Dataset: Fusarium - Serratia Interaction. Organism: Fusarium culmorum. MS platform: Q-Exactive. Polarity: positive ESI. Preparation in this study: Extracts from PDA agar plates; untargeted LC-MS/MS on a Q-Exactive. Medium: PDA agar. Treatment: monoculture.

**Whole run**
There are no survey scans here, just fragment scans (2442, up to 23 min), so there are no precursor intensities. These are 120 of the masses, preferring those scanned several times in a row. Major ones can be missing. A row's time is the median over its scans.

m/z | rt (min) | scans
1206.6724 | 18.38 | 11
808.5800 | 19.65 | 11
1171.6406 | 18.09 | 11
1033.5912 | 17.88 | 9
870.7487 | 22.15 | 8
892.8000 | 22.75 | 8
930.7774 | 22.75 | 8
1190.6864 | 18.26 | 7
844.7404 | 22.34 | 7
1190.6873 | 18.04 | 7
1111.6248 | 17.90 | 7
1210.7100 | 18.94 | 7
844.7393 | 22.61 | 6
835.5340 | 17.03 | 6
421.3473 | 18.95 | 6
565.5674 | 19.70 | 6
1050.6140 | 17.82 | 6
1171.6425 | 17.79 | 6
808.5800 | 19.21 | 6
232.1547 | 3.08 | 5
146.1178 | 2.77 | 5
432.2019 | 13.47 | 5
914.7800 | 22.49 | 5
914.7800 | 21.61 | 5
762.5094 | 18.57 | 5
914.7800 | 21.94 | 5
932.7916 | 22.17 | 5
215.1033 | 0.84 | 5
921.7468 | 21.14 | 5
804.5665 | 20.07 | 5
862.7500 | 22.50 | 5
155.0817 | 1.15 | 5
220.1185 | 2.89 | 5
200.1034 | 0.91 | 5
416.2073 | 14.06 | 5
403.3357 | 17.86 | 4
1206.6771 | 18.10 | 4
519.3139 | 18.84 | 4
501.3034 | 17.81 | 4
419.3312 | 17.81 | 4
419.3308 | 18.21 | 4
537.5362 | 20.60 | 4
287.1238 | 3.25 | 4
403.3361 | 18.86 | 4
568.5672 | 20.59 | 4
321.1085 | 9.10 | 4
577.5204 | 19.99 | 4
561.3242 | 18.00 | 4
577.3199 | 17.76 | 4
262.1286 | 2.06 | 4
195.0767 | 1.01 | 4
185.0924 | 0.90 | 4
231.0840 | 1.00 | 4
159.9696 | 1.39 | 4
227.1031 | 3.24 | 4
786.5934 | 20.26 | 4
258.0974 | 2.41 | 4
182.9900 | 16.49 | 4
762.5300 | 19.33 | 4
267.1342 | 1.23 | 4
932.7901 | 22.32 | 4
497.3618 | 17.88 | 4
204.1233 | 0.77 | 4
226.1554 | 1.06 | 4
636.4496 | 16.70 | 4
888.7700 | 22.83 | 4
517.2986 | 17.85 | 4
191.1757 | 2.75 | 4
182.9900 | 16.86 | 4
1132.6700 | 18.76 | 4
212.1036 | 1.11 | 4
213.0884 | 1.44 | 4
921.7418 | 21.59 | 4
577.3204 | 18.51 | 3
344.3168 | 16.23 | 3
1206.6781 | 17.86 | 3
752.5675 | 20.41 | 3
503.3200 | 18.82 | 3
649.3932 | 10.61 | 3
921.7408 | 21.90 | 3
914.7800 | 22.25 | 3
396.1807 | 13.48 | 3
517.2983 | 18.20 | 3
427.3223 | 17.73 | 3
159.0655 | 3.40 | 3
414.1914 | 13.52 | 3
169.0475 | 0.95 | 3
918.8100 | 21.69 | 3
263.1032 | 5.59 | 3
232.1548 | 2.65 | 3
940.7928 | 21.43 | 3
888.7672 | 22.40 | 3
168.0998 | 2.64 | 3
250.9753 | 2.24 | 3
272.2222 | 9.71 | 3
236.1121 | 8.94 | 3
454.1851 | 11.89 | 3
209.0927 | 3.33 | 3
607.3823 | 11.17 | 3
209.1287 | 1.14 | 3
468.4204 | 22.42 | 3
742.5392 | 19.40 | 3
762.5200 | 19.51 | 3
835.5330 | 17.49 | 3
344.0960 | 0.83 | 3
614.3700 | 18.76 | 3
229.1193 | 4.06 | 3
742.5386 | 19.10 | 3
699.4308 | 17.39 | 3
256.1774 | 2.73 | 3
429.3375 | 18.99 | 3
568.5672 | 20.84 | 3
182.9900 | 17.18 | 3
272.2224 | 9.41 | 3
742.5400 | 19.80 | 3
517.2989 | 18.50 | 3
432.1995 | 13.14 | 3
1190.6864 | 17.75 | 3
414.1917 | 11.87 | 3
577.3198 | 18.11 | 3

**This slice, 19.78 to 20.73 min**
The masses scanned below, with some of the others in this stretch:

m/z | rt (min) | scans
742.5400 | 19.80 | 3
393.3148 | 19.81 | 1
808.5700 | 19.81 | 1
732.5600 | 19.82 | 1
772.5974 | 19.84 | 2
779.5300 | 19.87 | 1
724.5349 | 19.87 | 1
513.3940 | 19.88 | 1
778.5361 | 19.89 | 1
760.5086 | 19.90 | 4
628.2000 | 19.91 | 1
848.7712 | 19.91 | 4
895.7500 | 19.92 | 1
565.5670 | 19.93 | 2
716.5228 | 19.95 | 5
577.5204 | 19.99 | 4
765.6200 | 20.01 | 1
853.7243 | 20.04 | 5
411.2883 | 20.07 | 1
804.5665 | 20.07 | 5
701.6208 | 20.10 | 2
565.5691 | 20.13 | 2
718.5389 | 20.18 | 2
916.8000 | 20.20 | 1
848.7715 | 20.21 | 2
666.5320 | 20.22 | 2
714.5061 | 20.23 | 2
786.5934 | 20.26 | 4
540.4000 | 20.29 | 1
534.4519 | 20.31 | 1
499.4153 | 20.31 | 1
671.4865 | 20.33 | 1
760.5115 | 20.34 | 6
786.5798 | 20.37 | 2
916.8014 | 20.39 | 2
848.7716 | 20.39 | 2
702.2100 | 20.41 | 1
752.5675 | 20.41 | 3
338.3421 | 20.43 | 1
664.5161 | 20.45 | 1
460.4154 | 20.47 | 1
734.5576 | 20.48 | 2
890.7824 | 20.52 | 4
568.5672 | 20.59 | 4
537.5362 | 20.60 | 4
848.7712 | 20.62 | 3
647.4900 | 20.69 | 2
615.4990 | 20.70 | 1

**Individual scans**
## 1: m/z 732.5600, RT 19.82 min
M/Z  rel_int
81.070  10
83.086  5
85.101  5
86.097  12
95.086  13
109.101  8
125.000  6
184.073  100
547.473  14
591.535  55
Low-mass fragments fit 109.101 C8H13+, 95.086 C7H11+, 86.097 C5H12N+, 85.101 C6H13+, 83.086 C6H11+, 81.070 C6H9+.

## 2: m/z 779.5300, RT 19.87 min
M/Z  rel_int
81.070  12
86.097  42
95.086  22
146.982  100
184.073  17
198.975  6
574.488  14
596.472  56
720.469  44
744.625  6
Low-mass fragments fit 95.086 C7H11+, 86.097 C5H12N+, 81.070 C6H9+.

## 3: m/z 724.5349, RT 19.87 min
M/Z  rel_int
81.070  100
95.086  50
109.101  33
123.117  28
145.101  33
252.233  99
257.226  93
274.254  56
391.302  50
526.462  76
Likely the lipid HexCer 35:4;O3 (C41H73NO9, [M+H]+). (p = 0.79).
Assigned peaks: 526.462 C35H60NO2+; 274.254 C19H32N+; 257.226 C19H29+; 252.233 C16H30NO+; 145.101 C11H13+; 123.117 C9H15+; 109.101 C8H13+; 95.086 C7H11+; 81.070 C6H9+

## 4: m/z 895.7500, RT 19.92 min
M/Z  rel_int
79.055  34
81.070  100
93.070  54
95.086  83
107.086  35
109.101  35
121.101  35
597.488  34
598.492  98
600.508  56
Low-mass fragments fit 121.101 C9H13+, 109.101 C8H13+, 107.086 C8H11+, 95.086 C7H11+, 93.070 C7H9+, 81.070 C6H9+, 79.055 C6H7+.

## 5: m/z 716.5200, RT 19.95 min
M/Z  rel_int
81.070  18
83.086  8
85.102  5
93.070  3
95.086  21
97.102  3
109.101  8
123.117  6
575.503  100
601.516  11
[M+H]+ of PE 34:2, C39H74NO8P (rule-based lipid annotation).
Assigned peaks: 575.503 C37H67O4+; 123.117 C9H15+; 109.101 C8H13+; 95.086 C7H11+; 85.102 C6H13+; 83.086 C6H11+; 81.070 C6H9+

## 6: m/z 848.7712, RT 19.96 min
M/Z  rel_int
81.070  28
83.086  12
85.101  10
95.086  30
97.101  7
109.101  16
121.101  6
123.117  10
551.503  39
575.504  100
Level 3: TG 50:2 | C53H98O6 | [M+NH4]+.
Assigned peaks: 575.504 C37H67O4+; 551.503 C35H67O4+; 123.117 C9H15+; 121.101 C9H13+; 109.101 C8H13+; 97.101 C7H13+; 95.086 C7H11+; 85.101 C6H13+; 83.086 C6H11+; 81.070 C6H9+

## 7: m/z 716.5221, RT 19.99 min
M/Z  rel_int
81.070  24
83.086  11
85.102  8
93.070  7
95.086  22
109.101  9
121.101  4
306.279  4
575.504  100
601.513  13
phosphatidylethanolamine; PE 34:2; C39H74NO8P; [M+H]+.
Assigned peaks: 575.504 C37H67O4+; 109.101 C8H13+; 95.086 C7H11+; 93.070 C7H9+; 85.102 C6H13+; 83.086 C6H11+; 81.070 C6H9+

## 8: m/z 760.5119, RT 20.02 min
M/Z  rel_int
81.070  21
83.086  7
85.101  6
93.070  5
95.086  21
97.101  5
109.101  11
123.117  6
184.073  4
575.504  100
phosphatidylserine; PS 34:2; C40H74NO10P; [M+H]+.
Assigned peaks: 575.504 C37H67O4+; 123.117 C9H15+; 109.101 C8H13+; 97.101 C7H13+; 95.086 C7H11+; 93.070 C7H9+; 85.101 C6H13+; 83.086 C6H11+; 81.070 C6H9+

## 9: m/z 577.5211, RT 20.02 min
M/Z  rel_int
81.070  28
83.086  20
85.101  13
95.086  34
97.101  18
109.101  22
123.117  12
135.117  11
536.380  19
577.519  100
The ion is C37H69O4+. (p = 1.00).
Assigned peaks: 577.519 precursor; 135.117 C10H15+; 123.117 C9H15+; 109.101 C8H13+; 97.101 C7H13+; 95.086 C7H11+; 85.101 C6H13+; 83.086 C6H11+; 81.070 C6H9+

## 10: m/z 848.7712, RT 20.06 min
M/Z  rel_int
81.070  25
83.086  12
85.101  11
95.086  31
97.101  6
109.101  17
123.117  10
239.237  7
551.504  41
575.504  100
[M+NH4]+ of TG 50:2, C53H98O6 (rule-based lipid annotation). Only the total of carbons and double bonds is known.
Assigned peaks: 575.504 C37H67O4+; 551.504 C35H67O4+; 239.237 C16H31O+; 123.117 C9H15+; 109.101 C8H13+; 97.101 C7H13+; 95.086 C7H11+; 85.101 C6H13+; 83.086 C6H11+; 81.070 C6H9+

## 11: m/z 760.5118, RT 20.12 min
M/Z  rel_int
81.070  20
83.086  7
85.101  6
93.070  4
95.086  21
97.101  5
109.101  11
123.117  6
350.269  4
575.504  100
phosphatidylserine; PS 34:2; C40H74NO10P; [M+H]+.
Assigned peaks: 575.504 C37H67O4+; 123.117 C9H15+; 109.101 C8H13+; 97.101 C7H13+; 95.086 C7H11+; 93.070 C7H9+; 85.101 C6H13+; 83.086 C6H11+; 81.070 C6H9+

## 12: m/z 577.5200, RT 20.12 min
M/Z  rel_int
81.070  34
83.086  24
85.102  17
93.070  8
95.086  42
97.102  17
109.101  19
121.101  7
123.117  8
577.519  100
The ion is C37H69O4+. (p = 1.00).
Assigned peaks: 577.519 precursor; 123.117 C9H15+; 121.101 C9H13+; 109.101 C8H13+; 97.102 C7H13+; 95.086 C7H11+; 93.070 C7H9+; 85.102 C6H13+; 83.086 C6H11+; 81.070 C6H9+

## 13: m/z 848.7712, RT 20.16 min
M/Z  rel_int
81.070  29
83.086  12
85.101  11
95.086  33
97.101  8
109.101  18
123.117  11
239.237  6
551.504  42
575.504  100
Lipid: TG 50:2 (C53H98O6, [M+NH4]+).
Assigned peaks: 575.504 C37H67O4+; 551.504 C35H67O4+; 239.237 C16H31O+; 123.117 C9H15+; 109.101 C8H13+; 97.101 C7H13+; 95.086 C7H11+; 85.101 C6H13+; 83.086 C6H11+; 81.070 C6H9+

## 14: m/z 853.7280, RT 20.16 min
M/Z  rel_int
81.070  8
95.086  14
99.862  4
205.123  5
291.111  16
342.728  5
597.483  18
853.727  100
Tentative composition C53H98NaO6+.
Assigned peaks: 853.727 precursor; 597.483 C37H66NaO4+; 205.123 C13H17O2+; 95.086 C7H11+; 81.070 C6H9+

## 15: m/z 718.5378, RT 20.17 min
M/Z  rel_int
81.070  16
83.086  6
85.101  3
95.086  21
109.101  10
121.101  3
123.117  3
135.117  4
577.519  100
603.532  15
Fragments are those of a phosphatidylethanolamine. Mass fits PE 34:1, C39H76NO8P, as [M+H]+.
Assigned peaks: 577.519 C37H69O4+; 109.101 C8H13+; 95.086 C7H11+; 83.086 C6H11+; 81.070 C6H9+

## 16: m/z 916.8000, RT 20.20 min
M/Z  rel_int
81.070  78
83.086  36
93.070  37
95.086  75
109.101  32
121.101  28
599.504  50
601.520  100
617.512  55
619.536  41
The ion is C57H106NO7+. (p = 0.93).
Assigned peaks: 617.512 C39H69O5+; 601.520 C39H69O4+; 599.504 C39H67O4+; 121.101 C9H13+; 109.101 C8H13+; 95.086 C7H11+; 93.070 C7H9+; 83.086 C6H11+; 81.070 C6H9+

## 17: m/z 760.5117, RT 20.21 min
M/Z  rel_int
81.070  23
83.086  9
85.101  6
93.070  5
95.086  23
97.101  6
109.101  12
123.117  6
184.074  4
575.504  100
Level 3: PS 34:2 | C40H74NO10P | [M+H]+.
Assigned peaks: 575.504 C37H67O4+; 123.117 C9H15+; 109.101 C8H13+; 97.101 C7H13+; 95.086 C7H11+; 93.070 C7H9+; 85.101 C6H13+; 83.086 C6H11+; 81.070 C6H9+

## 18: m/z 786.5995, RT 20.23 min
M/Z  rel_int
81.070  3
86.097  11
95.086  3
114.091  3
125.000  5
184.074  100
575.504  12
phosphatidylcholine; PC 36:2; C44H84NO8P; [M+H]+.
Assigned peaks: 575.504 C37H67O4+; 184.074 C5H15NO4P+; 125.000 C2H6O4P+; 86.097 C5H12N+

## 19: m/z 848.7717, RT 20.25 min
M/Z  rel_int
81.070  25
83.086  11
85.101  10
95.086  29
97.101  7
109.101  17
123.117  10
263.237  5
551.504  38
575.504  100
[M+NH4]+ of TG 50:2, C53H98O6 (rule-based lipid annotation).
Assigned peaks: 575.504 C37H67O4+; 551.504 C35H67O4+; 263.237 C18H31O+; 123.117 C9H15+; 109.101 C8H13+; 97.101 C7H13+; 95.086 C7H11+; 85.101 C6H13+; 83.086 C6H11+; 81.070 C6H9+

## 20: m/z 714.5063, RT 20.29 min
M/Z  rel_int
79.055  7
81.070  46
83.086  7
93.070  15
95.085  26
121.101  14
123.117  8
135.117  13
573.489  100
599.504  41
Level 3: PE 34:3 | C39H72NO8P | [M+H]+.
Assigned peaks: 573.489 C37H65O4+; 135.117 C10H15+; 123.117 C9H15+; 121.101 C9H13+; 95.085 C7H11+; 93.070 C7H9+; 83.086 C6H11+; 81.070 C6H9+; 79.055 C6H7+

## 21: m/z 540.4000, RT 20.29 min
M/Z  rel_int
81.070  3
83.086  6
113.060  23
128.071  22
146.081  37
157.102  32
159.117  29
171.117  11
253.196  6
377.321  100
Low-mass fragments fit 171.117 C13H15+, 159.117 C12H15+, 157.102 C12H13+, 146.081 C6H12NO3+, 128.071 C6H10NO2+, 113.060 C6H9O2+, 83.086 C6H11+. Candidate ion formulas, none certain: C29H54N3O6+ 0.11.

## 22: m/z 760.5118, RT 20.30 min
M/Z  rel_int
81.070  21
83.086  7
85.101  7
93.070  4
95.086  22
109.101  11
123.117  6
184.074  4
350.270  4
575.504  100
Fragments are those of a phosphatidylserine. Mass fits PS 34:2, C40H74NO10P, as [M+H]+.
Assigned peaks: 575.504 C37H67O4+; 123.117 C9H15+; 109.101 C8H13+; 95.086 C7H11+; 93.070 C7H9+; 85.101 C6H13+; 83.086 C6H11+; 81.070 C6H9+

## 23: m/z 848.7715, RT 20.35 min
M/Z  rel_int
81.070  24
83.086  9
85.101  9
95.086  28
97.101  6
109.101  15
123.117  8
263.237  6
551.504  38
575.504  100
[M+NH4]+ of TG 50:2, C53H98O6 (rule-based lipid annotation).
Assigned peaks: 575.504 C37H67O4+; 551.504 C35H67O4+; 263.237 C18H31O+; 123.117 C9H15+; 109.101 C8H13+; 97.101 C7H13+; 95.086 C7H11+; 85.101 C6H13+; 83.086 C6H11+; 81.070 C6H9+

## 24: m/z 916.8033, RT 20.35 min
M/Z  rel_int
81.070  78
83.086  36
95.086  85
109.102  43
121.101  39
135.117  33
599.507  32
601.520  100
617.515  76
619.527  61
Tentative composition C57H106NO7+.
Assigned peaks: 619.527 C39H71O5+; 617.515 C39H69O5+; 601.520 C39H69O4+; 135.117 C10H15+; 121.101 C9H13+; 109.102 C8H13+; 95.086 C7H11+; 83.086 C6H11+; 81.070 C6H9+

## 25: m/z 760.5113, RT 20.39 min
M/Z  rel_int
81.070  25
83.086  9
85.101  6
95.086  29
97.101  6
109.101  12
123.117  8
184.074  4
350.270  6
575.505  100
Level 3: PS 34:2 | C40H74NO10P | [M+H]+.
Assigned peaks: 575.505 C37H67O4+; 350.270 C21H36NO3+; 123.117 C9H15+; 109.101 C8H13+; 97.101 C7H13+; 95.086 C7H11+; 85.101 C6H13+; 83.086 C6H11+; 81.070 C6H9+

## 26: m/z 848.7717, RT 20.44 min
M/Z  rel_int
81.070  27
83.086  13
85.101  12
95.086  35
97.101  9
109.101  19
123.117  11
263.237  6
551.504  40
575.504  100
Level 3: TG 50:2 | C53H98O6 | [M+NH4]+.
Assigned peaks: 575.504 C37H67O4+; 551.504 C35H67O4+; 263.237 C18H31O+; 123.117 C9H15+; 109.101 C8H13+; 97.101 C7H13+; 95.086 C7H11+; 85.101 C6H13+; 83.086 C6H11+; 81.070 C6H9+

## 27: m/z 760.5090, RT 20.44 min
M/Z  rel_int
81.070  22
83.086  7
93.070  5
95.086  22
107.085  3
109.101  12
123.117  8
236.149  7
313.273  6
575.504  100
phosphatidylserine; PS 34:2; C40H74NO10P; [M+H]+.
Assigned peaks: 575.504 C37H67O4+; 313.273 C19H37O3+; 236.149 C10H22NO5+; 123.117 C9H15+; 109.101 C8H13+; 95.086 C7H11+; 93.070 C7H9+; 83.086 C6H11+; 81.070 C6H9+

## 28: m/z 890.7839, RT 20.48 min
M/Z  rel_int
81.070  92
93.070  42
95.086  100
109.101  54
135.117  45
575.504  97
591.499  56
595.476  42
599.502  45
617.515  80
Tentative composition C55H104NO7+.
Assigned peaks: 617.515 C39H69O5+; 591.499 C37H67O5+; 575.504 C37H67O4+; 135.117 C10H15+; 109.101 C8H13+; 95.086 C7H11+; 93.070 C7H9+; 81.070 C6H9+

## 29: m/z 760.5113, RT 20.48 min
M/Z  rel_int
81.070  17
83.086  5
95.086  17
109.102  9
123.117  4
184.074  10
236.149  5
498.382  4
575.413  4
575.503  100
PS 34:2, C40H74NO10P, [M+H]+; phosphatidylserine by its class-specific fragments.
Assigned peaks: 575.503 C37H67O4+; 498.382 C28H52NO6+; 236.149 C10H22NO5+; 109.102 C8H13+; 95.086 C7H11+; 83.086 C6H11+; 81.070 C6H9+

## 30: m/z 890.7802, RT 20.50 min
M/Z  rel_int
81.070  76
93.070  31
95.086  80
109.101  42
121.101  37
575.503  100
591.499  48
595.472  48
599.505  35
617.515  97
Tentative composition C55H104NO7+.
Assigned peaks: 617.515 C39H69O5+; 591.499 C37H67O5+; 575.503 C37H67O4+; 121.101 C9H13+; 109.101 C8H13+; 95.086 C7H11+; 93.070 C7H9+; 81.070 C6H9+

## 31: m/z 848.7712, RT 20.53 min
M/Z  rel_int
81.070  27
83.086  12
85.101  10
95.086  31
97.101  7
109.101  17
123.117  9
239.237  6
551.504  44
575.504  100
Lipid: TG 50:2 (C53H98O6, [M+NH4]+).
Assigned peaks: 575.504 C37H67O4+; 551.504 C35H67O4+; 239.237 C16H31O+; 123.117 C9H15+; 109.101 C8H13+; 97.101 C7H13+; 95.086 C7H11+; 85.101 C6H13+; 83.086 C6H11+; 81.070 C6H9+

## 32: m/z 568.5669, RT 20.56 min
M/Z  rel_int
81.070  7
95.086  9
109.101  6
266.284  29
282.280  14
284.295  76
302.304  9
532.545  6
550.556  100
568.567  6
C36H73NO3, seen as [M+H]+: Cer 36:0;O2.
Assigned peaks: 568.567 precursor; 550.556 C36H72NO2+ (H2O lost); 532.545 C36H70NO+ (2 H2O lost); 284.295 C18H38NO+; 266.284 C18H36N+; 109.101 C8H13+; 95.086 C7H11+

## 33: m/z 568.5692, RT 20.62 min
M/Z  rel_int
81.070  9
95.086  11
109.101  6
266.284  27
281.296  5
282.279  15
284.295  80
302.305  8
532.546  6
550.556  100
Lipid Cer 36:0;O2 (C36H73NO3, [M+H]+), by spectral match.
Assigned peaks: 550.556 C36H72NO2+ (H2O lost); 532.546 C36H70NO+ (2 H2O lost); 302.305 C18H40NO2+; 284.295 C18H38NO+; 266.284 C18H36N+; 109.101 C8H13+; 95.086 C7H11+

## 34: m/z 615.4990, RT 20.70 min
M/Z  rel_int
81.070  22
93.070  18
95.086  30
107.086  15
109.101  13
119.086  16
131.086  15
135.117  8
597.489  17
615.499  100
Tentative composition C39H67O5+.
Assigned peaks: 615.499 precursor; 597.489 C39H65O4+ (H2O lost); 135.117 C10H15+; 131.086 C10H11+; 119.086 C9H11+; 109.101 C8H13+; 107.086 C8H11+; 95.086 C7H11+; 93.070 C7H9+; 81.070 C6H9+

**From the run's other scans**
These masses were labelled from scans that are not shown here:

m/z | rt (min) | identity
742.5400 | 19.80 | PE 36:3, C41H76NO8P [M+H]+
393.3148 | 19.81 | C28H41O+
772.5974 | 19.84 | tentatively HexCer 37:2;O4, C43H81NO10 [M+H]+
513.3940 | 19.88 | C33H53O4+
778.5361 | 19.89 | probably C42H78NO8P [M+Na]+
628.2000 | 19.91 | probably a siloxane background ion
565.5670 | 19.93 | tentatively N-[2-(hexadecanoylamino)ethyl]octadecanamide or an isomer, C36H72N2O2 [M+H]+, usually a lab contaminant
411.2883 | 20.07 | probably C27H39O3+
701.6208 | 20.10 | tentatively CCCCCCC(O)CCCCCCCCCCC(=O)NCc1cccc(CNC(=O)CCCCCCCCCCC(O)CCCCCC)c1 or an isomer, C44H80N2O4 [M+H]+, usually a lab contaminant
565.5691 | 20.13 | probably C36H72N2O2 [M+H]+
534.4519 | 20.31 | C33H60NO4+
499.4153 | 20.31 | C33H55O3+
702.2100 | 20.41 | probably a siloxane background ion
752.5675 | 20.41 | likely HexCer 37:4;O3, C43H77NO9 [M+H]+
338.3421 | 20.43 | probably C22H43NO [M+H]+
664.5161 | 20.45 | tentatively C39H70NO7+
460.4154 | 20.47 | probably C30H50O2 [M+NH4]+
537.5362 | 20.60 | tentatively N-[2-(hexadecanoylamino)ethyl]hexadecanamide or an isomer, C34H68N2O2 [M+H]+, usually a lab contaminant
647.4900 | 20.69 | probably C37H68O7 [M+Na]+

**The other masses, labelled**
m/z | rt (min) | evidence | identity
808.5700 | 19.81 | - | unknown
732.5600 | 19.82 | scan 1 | unknown
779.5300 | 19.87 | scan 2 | unknown
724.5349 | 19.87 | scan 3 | likely HexCer 35:4;O3, C41H73NO9 [M+H]+
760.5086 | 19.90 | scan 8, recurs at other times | PS 34:2, C40H74NO10P [M+H]+ (perhaps background, or a peak's tail)
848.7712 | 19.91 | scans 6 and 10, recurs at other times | TG 50:2, C53H98O6 [M+NH4]+ (perhaps background, or a peak's tail)
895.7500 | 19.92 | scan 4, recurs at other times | unknown (perhaps background, or a peak's tail)
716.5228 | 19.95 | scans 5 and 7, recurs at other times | PE 34:2, C39H74NO8P [M+H]+ (perhaps background, or a peak's tail)
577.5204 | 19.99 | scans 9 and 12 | C37H69O4+
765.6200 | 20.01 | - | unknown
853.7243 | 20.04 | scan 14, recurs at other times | tentatively C53H98NaO6+ (perhaps background, or a peak's tail)
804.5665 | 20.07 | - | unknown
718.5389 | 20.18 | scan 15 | PE 34:1, C39H76NO8P [M+H]+
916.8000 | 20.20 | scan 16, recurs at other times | C57H106NO7+ (perhaps background, or a peak's tail)
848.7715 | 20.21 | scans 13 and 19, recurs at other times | TG 50:2, C53H98O6 [M+NH4]+ (perhaps background, or a peak's tail)
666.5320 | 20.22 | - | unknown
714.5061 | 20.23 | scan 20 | PE 34:3, C39H72NO8P [M+H]+
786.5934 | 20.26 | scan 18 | PC 36:2, C44H84NO8P [M+H]+
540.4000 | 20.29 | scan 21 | unknown
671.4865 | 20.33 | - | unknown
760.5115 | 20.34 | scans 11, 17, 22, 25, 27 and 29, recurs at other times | PS 34:2, C40H74NO10P [M+H]+ (perhaps background, or a peak's tail)
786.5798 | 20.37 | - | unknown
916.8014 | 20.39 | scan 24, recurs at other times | tentatively C57H106NO7+ (perhaps background, or a peak's tail)
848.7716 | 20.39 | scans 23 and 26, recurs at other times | TG 50:2, C53H98O6 [M+NH4]+ (perhaps background, or a peak's tail)
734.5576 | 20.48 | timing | probably [M+H-H2O]+ of the molecule that gives 752.5675 (likely HexCer 37:4;O3)
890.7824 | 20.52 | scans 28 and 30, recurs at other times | tentatively C55H104NO7+ (perhaps background, or a peak's tail)
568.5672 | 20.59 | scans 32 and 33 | putatively Cer 36:0;O2, C36H73NO3 [M+H]+
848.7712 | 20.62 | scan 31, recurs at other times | TG 50:2, C53H98O6 [M+NH4]+ (perhaps background, or a peak's tail)
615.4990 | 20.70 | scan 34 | tentatively C39H67O5+

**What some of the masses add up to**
- At 20.41 min, 2 masses probably come from one molecule, likely HexCer 37:4;O3 (C43H77NO9): 752.5675 [M+H]+ and 734.5576 [M+H-H2O]+.